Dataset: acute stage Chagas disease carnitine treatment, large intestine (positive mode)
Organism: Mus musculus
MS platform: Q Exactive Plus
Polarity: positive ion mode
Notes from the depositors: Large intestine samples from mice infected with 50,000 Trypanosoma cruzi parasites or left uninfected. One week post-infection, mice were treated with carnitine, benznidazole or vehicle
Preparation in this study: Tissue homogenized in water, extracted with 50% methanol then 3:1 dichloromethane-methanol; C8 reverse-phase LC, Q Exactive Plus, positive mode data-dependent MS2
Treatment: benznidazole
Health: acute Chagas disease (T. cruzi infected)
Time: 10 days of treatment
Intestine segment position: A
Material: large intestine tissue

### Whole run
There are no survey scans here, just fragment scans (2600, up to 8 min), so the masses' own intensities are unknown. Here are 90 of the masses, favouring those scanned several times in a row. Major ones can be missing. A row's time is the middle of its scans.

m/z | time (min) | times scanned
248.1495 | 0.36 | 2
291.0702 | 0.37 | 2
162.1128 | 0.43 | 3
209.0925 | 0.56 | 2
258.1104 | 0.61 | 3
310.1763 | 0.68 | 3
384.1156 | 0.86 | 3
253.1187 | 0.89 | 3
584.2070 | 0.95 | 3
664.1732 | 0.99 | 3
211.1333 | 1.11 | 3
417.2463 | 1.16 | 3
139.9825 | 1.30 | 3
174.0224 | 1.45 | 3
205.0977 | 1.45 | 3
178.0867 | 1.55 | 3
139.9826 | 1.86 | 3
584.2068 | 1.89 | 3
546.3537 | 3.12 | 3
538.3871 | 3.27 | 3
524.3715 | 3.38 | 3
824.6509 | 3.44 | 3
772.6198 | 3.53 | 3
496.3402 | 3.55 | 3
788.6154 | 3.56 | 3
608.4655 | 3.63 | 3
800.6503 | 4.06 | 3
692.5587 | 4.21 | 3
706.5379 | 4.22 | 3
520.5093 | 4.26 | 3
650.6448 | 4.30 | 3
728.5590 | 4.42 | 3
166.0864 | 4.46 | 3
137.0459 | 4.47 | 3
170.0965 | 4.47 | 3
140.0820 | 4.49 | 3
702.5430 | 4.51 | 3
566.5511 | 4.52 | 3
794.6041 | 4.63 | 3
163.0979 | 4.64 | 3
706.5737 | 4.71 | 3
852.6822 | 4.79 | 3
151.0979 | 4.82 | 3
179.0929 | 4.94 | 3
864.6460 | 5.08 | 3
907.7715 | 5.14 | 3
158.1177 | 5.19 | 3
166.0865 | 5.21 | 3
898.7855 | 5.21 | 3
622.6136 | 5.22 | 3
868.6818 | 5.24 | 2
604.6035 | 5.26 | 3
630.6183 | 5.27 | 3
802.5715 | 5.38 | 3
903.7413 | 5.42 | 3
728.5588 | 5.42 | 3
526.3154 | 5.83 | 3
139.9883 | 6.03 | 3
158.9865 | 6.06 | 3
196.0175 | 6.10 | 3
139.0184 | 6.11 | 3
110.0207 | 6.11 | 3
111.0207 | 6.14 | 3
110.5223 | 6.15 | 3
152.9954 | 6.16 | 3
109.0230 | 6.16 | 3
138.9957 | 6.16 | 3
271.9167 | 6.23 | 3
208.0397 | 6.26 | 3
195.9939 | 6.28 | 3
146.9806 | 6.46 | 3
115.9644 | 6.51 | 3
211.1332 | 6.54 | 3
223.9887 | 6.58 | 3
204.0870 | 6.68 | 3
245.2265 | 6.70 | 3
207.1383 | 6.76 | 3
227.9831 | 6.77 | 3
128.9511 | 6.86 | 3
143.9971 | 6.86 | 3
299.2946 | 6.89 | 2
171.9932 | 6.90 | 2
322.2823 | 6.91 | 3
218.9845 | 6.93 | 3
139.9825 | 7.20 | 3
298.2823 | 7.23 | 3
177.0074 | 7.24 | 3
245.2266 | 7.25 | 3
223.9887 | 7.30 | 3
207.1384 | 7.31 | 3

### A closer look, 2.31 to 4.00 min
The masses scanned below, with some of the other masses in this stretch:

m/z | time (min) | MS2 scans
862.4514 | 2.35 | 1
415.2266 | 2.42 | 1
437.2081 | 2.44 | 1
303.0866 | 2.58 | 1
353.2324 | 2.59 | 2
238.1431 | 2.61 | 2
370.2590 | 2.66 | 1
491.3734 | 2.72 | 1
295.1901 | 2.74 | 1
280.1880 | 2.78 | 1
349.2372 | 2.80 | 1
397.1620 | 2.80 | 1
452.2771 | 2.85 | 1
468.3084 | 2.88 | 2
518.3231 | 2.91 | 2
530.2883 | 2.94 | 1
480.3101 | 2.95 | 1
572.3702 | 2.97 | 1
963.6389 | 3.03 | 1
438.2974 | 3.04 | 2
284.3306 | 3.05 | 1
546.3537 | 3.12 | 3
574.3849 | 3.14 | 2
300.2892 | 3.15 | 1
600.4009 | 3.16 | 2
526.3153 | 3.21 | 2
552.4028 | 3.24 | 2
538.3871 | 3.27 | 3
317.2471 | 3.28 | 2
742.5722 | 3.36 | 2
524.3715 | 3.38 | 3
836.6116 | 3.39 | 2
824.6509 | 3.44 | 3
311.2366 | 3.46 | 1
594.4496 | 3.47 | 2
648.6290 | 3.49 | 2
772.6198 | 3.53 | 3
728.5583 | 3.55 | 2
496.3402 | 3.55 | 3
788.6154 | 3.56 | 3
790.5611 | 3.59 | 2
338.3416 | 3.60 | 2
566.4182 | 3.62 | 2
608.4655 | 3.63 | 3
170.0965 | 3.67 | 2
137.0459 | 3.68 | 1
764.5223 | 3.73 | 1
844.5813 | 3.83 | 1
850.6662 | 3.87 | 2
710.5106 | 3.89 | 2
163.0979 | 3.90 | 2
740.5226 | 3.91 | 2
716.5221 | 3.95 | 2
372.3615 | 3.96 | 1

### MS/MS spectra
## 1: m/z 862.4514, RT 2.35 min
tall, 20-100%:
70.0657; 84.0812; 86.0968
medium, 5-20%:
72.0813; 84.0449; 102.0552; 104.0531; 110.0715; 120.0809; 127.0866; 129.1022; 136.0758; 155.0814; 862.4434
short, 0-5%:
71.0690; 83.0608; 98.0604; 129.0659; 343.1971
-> Small ions: 120.0809 C8H10N+, 102.0552 C4H8NO2+, 86.0968 C5H12N+, 84.0812 C5H10N+, 84.0449 C4H6NO+, 72.0813 C4H10N+, 70.0657 C4H8N+. Often a marker: 120.0809 (phenylalanine immonium), 86.0968 (leucine or isoleucine immonium), 84.0812 (lysine or pipecolate immonium); isomers are possible.

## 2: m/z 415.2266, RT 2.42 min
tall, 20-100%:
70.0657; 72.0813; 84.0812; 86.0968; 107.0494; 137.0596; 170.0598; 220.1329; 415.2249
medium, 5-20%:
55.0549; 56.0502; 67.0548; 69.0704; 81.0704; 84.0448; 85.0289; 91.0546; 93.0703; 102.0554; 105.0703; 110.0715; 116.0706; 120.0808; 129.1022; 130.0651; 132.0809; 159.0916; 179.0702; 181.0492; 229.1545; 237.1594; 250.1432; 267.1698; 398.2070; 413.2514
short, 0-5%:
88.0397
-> Small ions: 159.0916 C10H11N2+, 132.0809 C9H10N+, 130.0651 C9H8N+, 120.0808 C8H10N+, 116.0706 C5H10NO2+, 105.0703 C8H9+, 102.0554 C4H8NO2+, 93.0703 C7H9+, 91.0546 C7H7+, 86.0968 C5H12N+, 85.0289 C4H5O2+, 84.0812 C5H10N+, 84.0448 C4H6NO+, 81.0704 C6H9+, 72.0813 C4H10N+, 70.0657 C4H8N+, 69.0704 C5H9+, 67.0548 C5H7+, 56.0502 C3H6N+, 55.0549 C4H7+. Often a marker: 159.0916 (tryptophan immonium), 86.0968 (leucine or isoleucine immonium), 84.0812 (lysine or pipecolate immonium); isomers are possible. Formula candidates: C20H35N2O5S+, score 0.28.

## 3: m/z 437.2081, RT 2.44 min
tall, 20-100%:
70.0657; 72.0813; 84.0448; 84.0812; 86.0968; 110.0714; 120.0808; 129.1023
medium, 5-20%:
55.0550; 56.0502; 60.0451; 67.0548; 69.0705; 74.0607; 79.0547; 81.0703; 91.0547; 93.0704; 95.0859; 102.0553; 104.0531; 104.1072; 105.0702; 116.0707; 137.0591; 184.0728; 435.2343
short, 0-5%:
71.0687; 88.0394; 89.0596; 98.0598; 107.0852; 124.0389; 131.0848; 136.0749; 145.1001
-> Small ions: 120.0808 C8H10N+, 116.0707 C5H10NO2+, 105.0702 C8H9+, 104.1072 C5H14NO+, 102.0553 C4H8NO2+, 95.0859 C7H11+, 93.0704 C7H9+, 91.0547 C7H7+, 86.0968 C5H12N+, 84.0812 C5H10N+, 84.0448 C4H6NO+, 81.0703 C6H9+, 79.0547 C6H7+, 74.0607 C3H8NO+, 72.0813 C4H10N+, 70.0657 C4H8N+, 69.0705 C5H9+, 67.0548 C5H7+, 60.0451 C2H6NO+, 56.0502 C3H6N+, 55.0550 C4H7+. Often a marker: 120.0808 (phenylalanine immonium), 84.0812 (lysine or pipecolate immonium), 84.0448 (glutamate or glutamine fragment); isomers are possible. Formula candidates: C25H29N2O5+, score 0.27.

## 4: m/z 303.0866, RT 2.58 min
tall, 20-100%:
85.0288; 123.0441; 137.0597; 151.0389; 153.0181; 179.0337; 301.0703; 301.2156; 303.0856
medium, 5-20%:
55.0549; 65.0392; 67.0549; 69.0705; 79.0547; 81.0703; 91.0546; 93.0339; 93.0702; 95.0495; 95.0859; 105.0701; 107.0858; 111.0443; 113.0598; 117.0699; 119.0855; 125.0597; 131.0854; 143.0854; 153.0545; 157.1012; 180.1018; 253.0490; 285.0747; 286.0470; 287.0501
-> Ion C16H15O6+, likely [M+H]+ of C16H14O6; structure open.
Peak assignments:
  55.0549 C4H7+
  65.0392 C5H5+
  67.0549 C5H7+
  69.0705 C5H9+
  79.0547 C6H7+
  81.0703 C6H9+
  85.0288 C4H5O2+
  91.0546 C7H7+
  93.0339 C6H5O+
  93.0702 C7H9+
  95.0495 C6H7O+
  105.0701 C8H9+
  107.0858 C8H11+
  111.0443 C6H7O2+
  113.0598 C6H9O2+
  117.0699 C9H9+
  119.0855 C9H11+
  123.0441 C7H7O2+
  125.0597 C7H9O2+
  131.0854 C10H11+
  137.0597 C8H9O2+
  143.0854 C11H11+
  151.0389 C8H7O3+
  153.0181 C7H5O4+
  153.0545 C8H9O3+
  157.1012 C12H13+
  179.0337 C9H7O4+
  253.0490 C15H9O4+
  303.0856 C16H15O6+ (precursor)

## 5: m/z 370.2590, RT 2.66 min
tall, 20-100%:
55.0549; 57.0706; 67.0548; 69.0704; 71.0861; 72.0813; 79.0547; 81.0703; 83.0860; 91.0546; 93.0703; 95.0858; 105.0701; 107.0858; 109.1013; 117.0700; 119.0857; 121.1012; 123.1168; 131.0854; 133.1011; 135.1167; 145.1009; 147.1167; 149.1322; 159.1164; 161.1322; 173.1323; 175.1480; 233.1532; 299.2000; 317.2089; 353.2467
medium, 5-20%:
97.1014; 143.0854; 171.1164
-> The ion is C20H36NO5+.
Peak assignments:
  55.0549 C4H7+
  57.0706 C4H9+
  67.0548 C5H7+
  69.0704 C5H9+
  71.0861 C5H11+
  79.0547 C6H7+
  81.0703 C6H9+
  83.0860 C6H11+
  91.0546 C7H7+
  93.0703 C7H9+
  95.0858 C7H11+
  97.1014 C7H13+
  105.0701 C8H9+
  107.0858 C8H11+
  109.1013 C8H13+
  117.0700 C9H9+
  119.0857 C9H11+
  121.1012 C9H13+
  123.1168 C9H15+
  131.0854 C10H11+
  133.1011 C10H13+
  135.1167 C10H15+
  143.0854 C11H11+
  145.1009 C11H13+
  147.1167 C11H15+
  149.1322 C11H17+
  159.1164 C12H15+
  161.1322 C12H17+
  171.1164 C13H15+
  173.1323 C13H17+
  175.1480 C13H19+
  299.2000 C20H27O2+

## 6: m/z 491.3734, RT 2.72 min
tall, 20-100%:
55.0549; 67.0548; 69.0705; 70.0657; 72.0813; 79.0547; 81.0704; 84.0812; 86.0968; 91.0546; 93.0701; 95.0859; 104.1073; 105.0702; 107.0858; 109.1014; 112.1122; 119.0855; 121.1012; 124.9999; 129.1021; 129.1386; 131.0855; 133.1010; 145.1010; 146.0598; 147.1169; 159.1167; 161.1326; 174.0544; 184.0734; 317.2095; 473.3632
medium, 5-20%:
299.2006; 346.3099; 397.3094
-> Losses from the precursor: H2O to 473.3632. Small ions: 161.1326 C12H17+, 159.1167 C12H15+, 147.1169 C11H15+, 145.1010 C11H13+, 133.1010 C10H13+, 131.0855 C10H11+, 129.1386 C7H17N2+, 121.1012 C9H13+, 119.0855 C9H11+, 112.1122 C7H14N+, 109.1014 C8H13+, 107.0858 C8H11+, 105.0702 C8H9+, 104.1073 C5H14NO+, 95.0859 C7H11+, 93.0701 C7H9+, 91.0546 C7H7+, 86.0968 C5H12N+, 84.0812 C5H10N+, 81.0704 C6H9+, 79.0547 C6H7+, 72.0813 C4H10N+, 70.0657 C4H8N+, 69.0705 C5H9+, 67.0548 C5H7+, 55.0549 C4H7+. Often a marker: 104.1073 (choline), 91.0546 (benzyl or tropylium), 84.0812 (lysine or pipecolate immonium); isomers are possible.

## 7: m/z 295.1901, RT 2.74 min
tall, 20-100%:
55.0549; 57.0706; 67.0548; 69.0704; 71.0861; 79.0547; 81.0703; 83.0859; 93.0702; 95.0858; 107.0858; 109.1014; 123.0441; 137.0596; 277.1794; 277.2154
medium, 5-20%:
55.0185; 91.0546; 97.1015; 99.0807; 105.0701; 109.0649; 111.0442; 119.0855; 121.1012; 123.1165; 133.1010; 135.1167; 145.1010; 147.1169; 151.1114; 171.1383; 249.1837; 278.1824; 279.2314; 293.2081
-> The ion is C17H27O4+.
Peak assignments:
  55.0185 C3H3O+
  55.0549 C4H7+
  57.0706 C4H9+
  67.0548 C5H7+
  69.0704 C5H9+
  71.0861 C5H11+
  79.0547 C6H7+
  81.0703 C6H9+
  83.0859 C6H11+
  91.0546 C7H7+
  93.0702 C7H9+
  95.0858 C7H11+
  97.1015 C7H13+
  99.0807 C6H11O+
  105.0701 C8H9+
  107.0858 C8H11+
  109.0649 C7H9O+
  109.1014 C8H13+
  111.0442 C6H7O2+
  119.0855 C9H11+
  121.1012 C9H13+
  123.0441 C7H7O2+
  123.1165 C9H15+
  133.1010 C10H13+
  135.1167 C10H15+
  137.0596 C8H9O2+
  145.1010 C11H13+
  147.1169 C11H15+
  151.1114 C10H15O+
  171.1383 C10H19O2+
  277.1794 C17H25O3+

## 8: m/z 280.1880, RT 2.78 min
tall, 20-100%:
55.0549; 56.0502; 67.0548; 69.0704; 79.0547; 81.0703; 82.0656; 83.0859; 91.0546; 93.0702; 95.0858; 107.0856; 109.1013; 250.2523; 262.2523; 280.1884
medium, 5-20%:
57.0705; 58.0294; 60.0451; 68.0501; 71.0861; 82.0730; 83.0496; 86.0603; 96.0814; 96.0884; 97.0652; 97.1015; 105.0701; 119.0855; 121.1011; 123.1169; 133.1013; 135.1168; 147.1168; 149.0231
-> The ion is C14H27NNaO3+. Another ion of the same compound would help confirm this.
Peak assignments:
  55.0549 C4H7+
  56.0502 C3H6N+
  57.0705 C4H9+
  58.0294 C2H4NO+
  60.0451 C2H6NO+
  67.0548 C5H7+
  68.0501 C4H6N+
  69.0704 C5H9+
  71.0861 C5H11+
  79.0547 C6H7+
  81.0703 C6H9+
  82.0656 C5H8N+
  83.0496 C5H7O+
  83.0859 C6H11+
  86.0603 C4H8NO+
  91.0546 C7H7+
  93.0702 C7H9+
  95.0858 C7H11+
  96.0814 C6H10N+
  97.0652 C6H9O+
  97.1015 C7H13+
  105.0701 C8H9+
  107.0856 C8H11+
  109.1013 C8H13+
  119.0855 C9H11+
  121.1011 C9H13+
  123.1169 C9H15+
  133.1013 C10H13+
  135.1168 C10H15+
  147.1168 C11H15+
  280.1884 C14H27NNaO3+ (precursor)

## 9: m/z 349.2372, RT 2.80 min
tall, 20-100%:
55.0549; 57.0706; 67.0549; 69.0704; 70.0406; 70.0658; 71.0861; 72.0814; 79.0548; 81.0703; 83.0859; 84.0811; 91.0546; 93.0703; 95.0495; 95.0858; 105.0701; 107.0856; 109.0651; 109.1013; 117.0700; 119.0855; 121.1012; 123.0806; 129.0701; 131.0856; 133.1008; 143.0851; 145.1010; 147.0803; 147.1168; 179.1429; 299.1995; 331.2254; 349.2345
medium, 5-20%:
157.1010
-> Small ions: 157.1010 C12H13+, 147.1168 C11H15+, 145.1010 C11H13+, 143.0851 C11H11+, 133.1008 C10H13+, 131.0856 C10H11+, 129.0701 C10H9+, 121.1012 C9H13+, 119.0855 C9H11+, 117.0700 C9H9+, 109.1013 C8H13+, 107.0856 C8H11+, 105.0701 C8H9+, 95.0858 C7H11+, 93.0703 C7H9+, 91.0546 C7H7+, 84.0811 C5H10N+, 83.0859 C6H11+, 81.0703 C6H9+, 79.0548 C6H7+, 72.0814 C4H10N+, 71.0861 C5H11+, 70.0658 C4H8N+, 69.0704 C5H9+, 67.0549 C5H7+, 57.0706 C4H9+, 55.0549 C4H7+. Often a marker: 91.0546 (benzyl or tropylium), 84.0811 (lysine or pipecolate immonium), 70.0658 (proline immonium); isomers are possible.

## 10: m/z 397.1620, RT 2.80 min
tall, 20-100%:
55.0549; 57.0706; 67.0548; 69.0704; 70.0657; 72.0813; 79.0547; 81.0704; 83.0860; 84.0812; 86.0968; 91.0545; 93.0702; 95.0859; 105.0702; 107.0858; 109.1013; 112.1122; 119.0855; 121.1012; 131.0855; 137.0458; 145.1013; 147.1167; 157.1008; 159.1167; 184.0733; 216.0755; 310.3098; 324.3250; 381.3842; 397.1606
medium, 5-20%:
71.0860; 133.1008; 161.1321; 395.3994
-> Small ions: 161.1321 C12H17+, 159.1167 C12H15+, 157.1008 C12H13+, 147.1167 C11H15+, 145.1013 C11H13+, 133.1008 C10H13+, 131.0855 C10H11+, 121.1012 C9H13+, 119.0855 C9H11+, 112.1122 C7H14N+, 109.1013 C8H13+, 107.0858 C8H11+, 105.0702 C8H9+, 95.0859 C7H11+, 93.0702 C7H9+, 91.0545 C7H7+, 86.0968 C5H12N+, 84.0812 C5H10N+, 83.0860 C6H11+, 81.0704 C6H9+, 79.0547 C6H7+, 72.0813 C4H10N+, 71.0860 C5H11+, 70.0657 C4H8N+, 69.0704 C5H9+, 67.0548 C5H7+, 57.0706 C4H9+, 55.0549 C4H7+. Often a marker: 91.0545 (benzyl or tropylium), 84.0812 (lysine or pipecolate immonium), 70.0657 (proline immonium); isomers are possible. Formula candidates: C18H25N2O8+, score 0.09.

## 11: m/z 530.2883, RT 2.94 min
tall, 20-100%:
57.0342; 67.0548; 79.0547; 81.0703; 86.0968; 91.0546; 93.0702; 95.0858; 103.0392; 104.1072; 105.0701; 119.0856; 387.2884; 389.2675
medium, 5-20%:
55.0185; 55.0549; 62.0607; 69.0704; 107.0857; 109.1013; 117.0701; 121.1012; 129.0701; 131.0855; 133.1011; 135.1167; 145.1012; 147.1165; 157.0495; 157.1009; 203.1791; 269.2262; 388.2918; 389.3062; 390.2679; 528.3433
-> Best ion formula, uncertain: C26H45NO8P+.
Peak assignments:
  55.0185 C3H3O+
  55.0549 C4H7+
  57.0342 C3H5O+
  62.0607 C2H8NO+
  67.0548 C5H7+
  69.0704 C5H9+
  79.0547 C6H7+
  81.0703 C6H9+
  86.0968 C5H12N+
  91.0546 C7H7+
  93.0702 C7H9+
  95.0858 C7H11+
  103.0392 C4H7O3+
  104.1072 C5H14NO+
  105.0701 C8H9+
  107.0857 C8H11+
  109.1013 C8H13+
  117.0701 C9H9+
  119.0856 C9H11+
  121.1012 C9H13+
  129.0701 C10H9+
  131.0855 C10H11+
  133.1011 C10H13+
  135.1167 C10H15+
  145.1012 C11H13+
  147.1165 C11H15+
  157.0495 C7H9O4+
  157.1009 C12H13+
  203.1791 C15H23+
  269.2262 C20H29+
  387.2884 C25H39O3+
  389.2675 C24H37O4+
  389.3062 C25H41O3+

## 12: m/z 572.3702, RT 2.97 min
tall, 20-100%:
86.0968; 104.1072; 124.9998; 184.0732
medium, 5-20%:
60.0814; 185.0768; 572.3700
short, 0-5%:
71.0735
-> Lipid: LPC 22:4 (C30H54NO7P, [M+H]+).
Peak assignments:
  60.0814 C3H10N+
  86.0968 C5H12N+
  104.1072 C5H14NO+
  124.9998 C2H6O4P+
  184.0732 C5H15NO4P+
  572.3700 C30H55NO7P+ (precursor)

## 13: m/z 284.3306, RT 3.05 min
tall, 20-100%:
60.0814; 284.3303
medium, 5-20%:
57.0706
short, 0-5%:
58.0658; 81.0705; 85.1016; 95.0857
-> Ion C19H42N+, likely [M]+ of C19H42N; structure open. Likely class: Organonitrogen compounds.
Peak assignments:
  57.0706 C4H9+
  58.0658 C3H8N+
  60.0814 C3H10N+
  85.1016 C6H13+
  284.3303 C19H42N+ (precursor)

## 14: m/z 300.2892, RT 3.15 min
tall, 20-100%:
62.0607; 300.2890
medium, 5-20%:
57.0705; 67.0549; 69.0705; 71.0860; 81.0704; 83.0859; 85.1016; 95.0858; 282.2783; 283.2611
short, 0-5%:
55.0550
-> Palmitoylethanolamide, C18H37NO2, [M+H]+, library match (level 2). SMILES CCCCCCCCCCCCCCCC(=O)NCCO Chain isomers are possible.
Peak assignments:
  55.0550 C4H7+
  57.0705 C4H9+
  62.0607 C2H8NO+
  67.0549 C5H7+
  69.0705 C5H9+
  71.0860 C5H11+
  81.0704 C6H9+
  83.0859 C6H11+
  85.1016 C6H13+
  95.0858 C7H11+
  282.2783 C18H36NO+
  300.2890 C18H38NO2+ (precursor)

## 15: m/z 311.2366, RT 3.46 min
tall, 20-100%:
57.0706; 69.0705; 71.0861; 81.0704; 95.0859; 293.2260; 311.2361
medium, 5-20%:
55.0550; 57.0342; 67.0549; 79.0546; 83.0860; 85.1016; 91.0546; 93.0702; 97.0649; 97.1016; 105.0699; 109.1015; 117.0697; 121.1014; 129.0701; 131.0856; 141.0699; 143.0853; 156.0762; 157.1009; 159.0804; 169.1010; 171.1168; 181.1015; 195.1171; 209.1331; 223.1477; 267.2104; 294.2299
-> The ion is C22H31O+.
Peak assignments:
  55.0550 C4H7+
  57.0342 C3H5O+
  57.0706 C4H9+
  67.0549 C5H7+
  69.0705 C5H9+
  71.0861 C5H11+
  79.0546 C6H7+
  81.0704 C6H9+
  83.0860 C6H11+
  85.1016 C6H13+
  91.0546 C7H7+
  93.0702 C7H9+
  95.0859 C7H11+
  97.0649 C6H9O+
  97.1016 C7H13+
  105.0699 C8H9+
  109.1015 C8H13+
  117.0697 C9H9+
  121.1014 C9H13+
  129.0701 C10H9+
  131.0856 C10H11+
  141.0699 C11H9+
  143.0853 C11H11+
  157.1009 C12H13+
  159.0804 C11H11O+
  169.1010 C13H13+
  171.1168 C13H15+
  181.1015 C14H13+
  195.1171 C15H15+
  209.1331 C16H17+
  223.1477 C17H19+
  267.2104 C20H27+
  293.2260 C22H29+
  311.2361 C22H31O+ (precursor)

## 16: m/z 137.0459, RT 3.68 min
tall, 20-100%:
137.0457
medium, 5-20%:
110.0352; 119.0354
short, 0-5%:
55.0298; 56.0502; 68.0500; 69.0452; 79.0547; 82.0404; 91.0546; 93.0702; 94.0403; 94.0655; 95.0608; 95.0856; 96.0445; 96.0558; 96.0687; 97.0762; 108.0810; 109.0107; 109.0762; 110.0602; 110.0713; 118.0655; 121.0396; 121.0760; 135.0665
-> Ion C5H5N4O+, likely [M+H]+ of C5H4N4O; structure open.
Peak assignments:
  55.0298 C2H3N2+
  69.0452 C3H5N2+
  82.0404 C3H4N3+
  94.0403 C4H4N3+
  110.0352 C4H4N3O+
  119.0354 C5H3N4+
  137.0457 C5H5N4O+ (precursor)
Ranked candidates for C5H4N4O [M+H]+:
  Hypoxanthine, Oc1ncnc2nc[nH]c12, p=0.28
  Allopurinol, Oc1ncnc2n[nH]cc12, p=0.08
  9-hydroxypurine, On1cnc2cncnc21, p=0.03
  none of these, p=0.61

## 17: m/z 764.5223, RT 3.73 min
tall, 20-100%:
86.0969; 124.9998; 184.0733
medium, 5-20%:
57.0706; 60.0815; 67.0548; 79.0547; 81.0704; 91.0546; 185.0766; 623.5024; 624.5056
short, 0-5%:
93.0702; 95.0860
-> Best ion formula, uncertain: C43H75NO8P+. Likely class: Glycerophospholipids.
Peak assignments:
  57.0706 C4H9+
  60.0815 C3H10N+
  67.0548 C5H7+
  79.0547 C6H7+
  81.0704 C6H9+
  86.0969 C5H12N+
  91.0546 C7H7+
  93.0702 C7H9+
  95.0860 C7H11+
  124.9998 C2H6O4P+
  184.0733 C5H15NO4P+

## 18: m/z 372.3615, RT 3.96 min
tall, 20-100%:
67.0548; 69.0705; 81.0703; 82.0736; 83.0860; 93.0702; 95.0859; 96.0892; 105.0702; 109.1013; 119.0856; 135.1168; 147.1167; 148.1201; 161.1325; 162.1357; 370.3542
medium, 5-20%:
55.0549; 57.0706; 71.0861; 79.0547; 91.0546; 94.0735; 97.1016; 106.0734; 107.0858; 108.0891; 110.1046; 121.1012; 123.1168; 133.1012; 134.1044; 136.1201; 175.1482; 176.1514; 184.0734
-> Small ions: 161.1325 C12H17+, 147.1167 C11H15+, 135.1168 C10H15+, 133.1012 C10H13+, 123.1168 C9H15+, 121.1012 C9H13+, 119.0856 C9H11+, 109.1013 C8H13+, 107.0858 C8H11+, 105.0702 C8H9+, 97.1016 C7H13+, 95.0859 C7H11+, 93.0702 C7H9+, 91.0546 C7H7+, 83.0860 C6H11+, 81.0703 C6H9+, 79.0547 C6H7+, 71.0861 C5H11+, 69.0705 C5H9+, 67.0548 C5H7+, 57.0706 C4H9+, 55.0549 C4H7+.

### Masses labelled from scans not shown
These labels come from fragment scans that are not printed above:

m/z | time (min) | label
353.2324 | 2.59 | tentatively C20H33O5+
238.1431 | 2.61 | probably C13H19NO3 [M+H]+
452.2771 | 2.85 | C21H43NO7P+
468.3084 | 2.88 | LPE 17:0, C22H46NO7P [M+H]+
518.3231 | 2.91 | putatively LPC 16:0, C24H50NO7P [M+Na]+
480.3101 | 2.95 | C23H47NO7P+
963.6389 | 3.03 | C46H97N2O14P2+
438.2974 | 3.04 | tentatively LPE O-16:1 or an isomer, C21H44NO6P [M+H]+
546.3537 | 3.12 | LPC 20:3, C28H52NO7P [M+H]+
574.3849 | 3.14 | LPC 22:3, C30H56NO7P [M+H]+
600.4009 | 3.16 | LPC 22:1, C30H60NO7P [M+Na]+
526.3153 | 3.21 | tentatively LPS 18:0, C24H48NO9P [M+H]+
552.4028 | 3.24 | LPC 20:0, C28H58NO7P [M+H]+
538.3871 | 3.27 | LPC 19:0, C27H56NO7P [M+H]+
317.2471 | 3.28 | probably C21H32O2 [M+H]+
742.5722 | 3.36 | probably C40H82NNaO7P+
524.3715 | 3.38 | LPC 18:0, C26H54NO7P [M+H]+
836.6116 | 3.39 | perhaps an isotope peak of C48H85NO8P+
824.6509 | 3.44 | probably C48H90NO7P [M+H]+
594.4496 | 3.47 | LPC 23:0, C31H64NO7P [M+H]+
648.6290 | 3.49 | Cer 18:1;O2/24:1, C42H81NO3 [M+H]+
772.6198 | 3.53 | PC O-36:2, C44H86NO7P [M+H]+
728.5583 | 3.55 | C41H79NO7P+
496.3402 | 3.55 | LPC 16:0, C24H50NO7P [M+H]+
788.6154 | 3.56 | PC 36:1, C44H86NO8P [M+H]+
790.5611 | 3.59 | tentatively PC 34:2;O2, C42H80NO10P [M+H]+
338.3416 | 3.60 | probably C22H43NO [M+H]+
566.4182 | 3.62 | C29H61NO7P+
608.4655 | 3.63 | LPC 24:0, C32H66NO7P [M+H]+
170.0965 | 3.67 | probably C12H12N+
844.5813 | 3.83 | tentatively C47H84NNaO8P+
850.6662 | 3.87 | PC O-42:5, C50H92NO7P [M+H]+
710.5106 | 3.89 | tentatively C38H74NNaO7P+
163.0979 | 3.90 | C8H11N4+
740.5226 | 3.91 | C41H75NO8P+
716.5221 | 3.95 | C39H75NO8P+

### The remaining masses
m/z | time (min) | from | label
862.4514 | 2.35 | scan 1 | unassigned
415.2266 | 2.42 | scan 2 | unassigned
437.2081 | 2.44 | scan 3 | unassigned
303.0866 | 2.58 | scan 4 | probably C16H14O6 [M+H]+
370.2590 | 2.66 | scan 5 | C20H36NO5+
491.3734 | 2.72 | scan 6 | unassigned
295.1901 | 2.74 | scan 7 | C17H27O4+
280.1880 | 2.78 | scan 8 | probably C14H27NNaO3+
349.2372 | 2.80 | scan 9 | unassigned
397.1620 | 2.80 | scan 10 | unassigned
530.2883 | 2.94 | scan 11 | tentatively C26H45NO8P+
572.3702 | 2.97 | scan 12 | LPC 22:4, C30H54NO7P [M+H]+
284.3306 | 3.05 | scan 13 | probably C19H42N [M]+
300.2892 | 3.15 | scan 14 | putatively Palmitoylethanolamide or an isomer, C18H37NO2 [M+H]+
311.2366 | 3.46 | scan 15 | C22H31O+
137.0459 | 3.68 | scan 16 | probably C5H4N4O [M+H]+
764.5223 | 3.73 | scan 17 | tentatively C43H75NO8P+
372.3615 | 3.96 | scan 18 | unassigned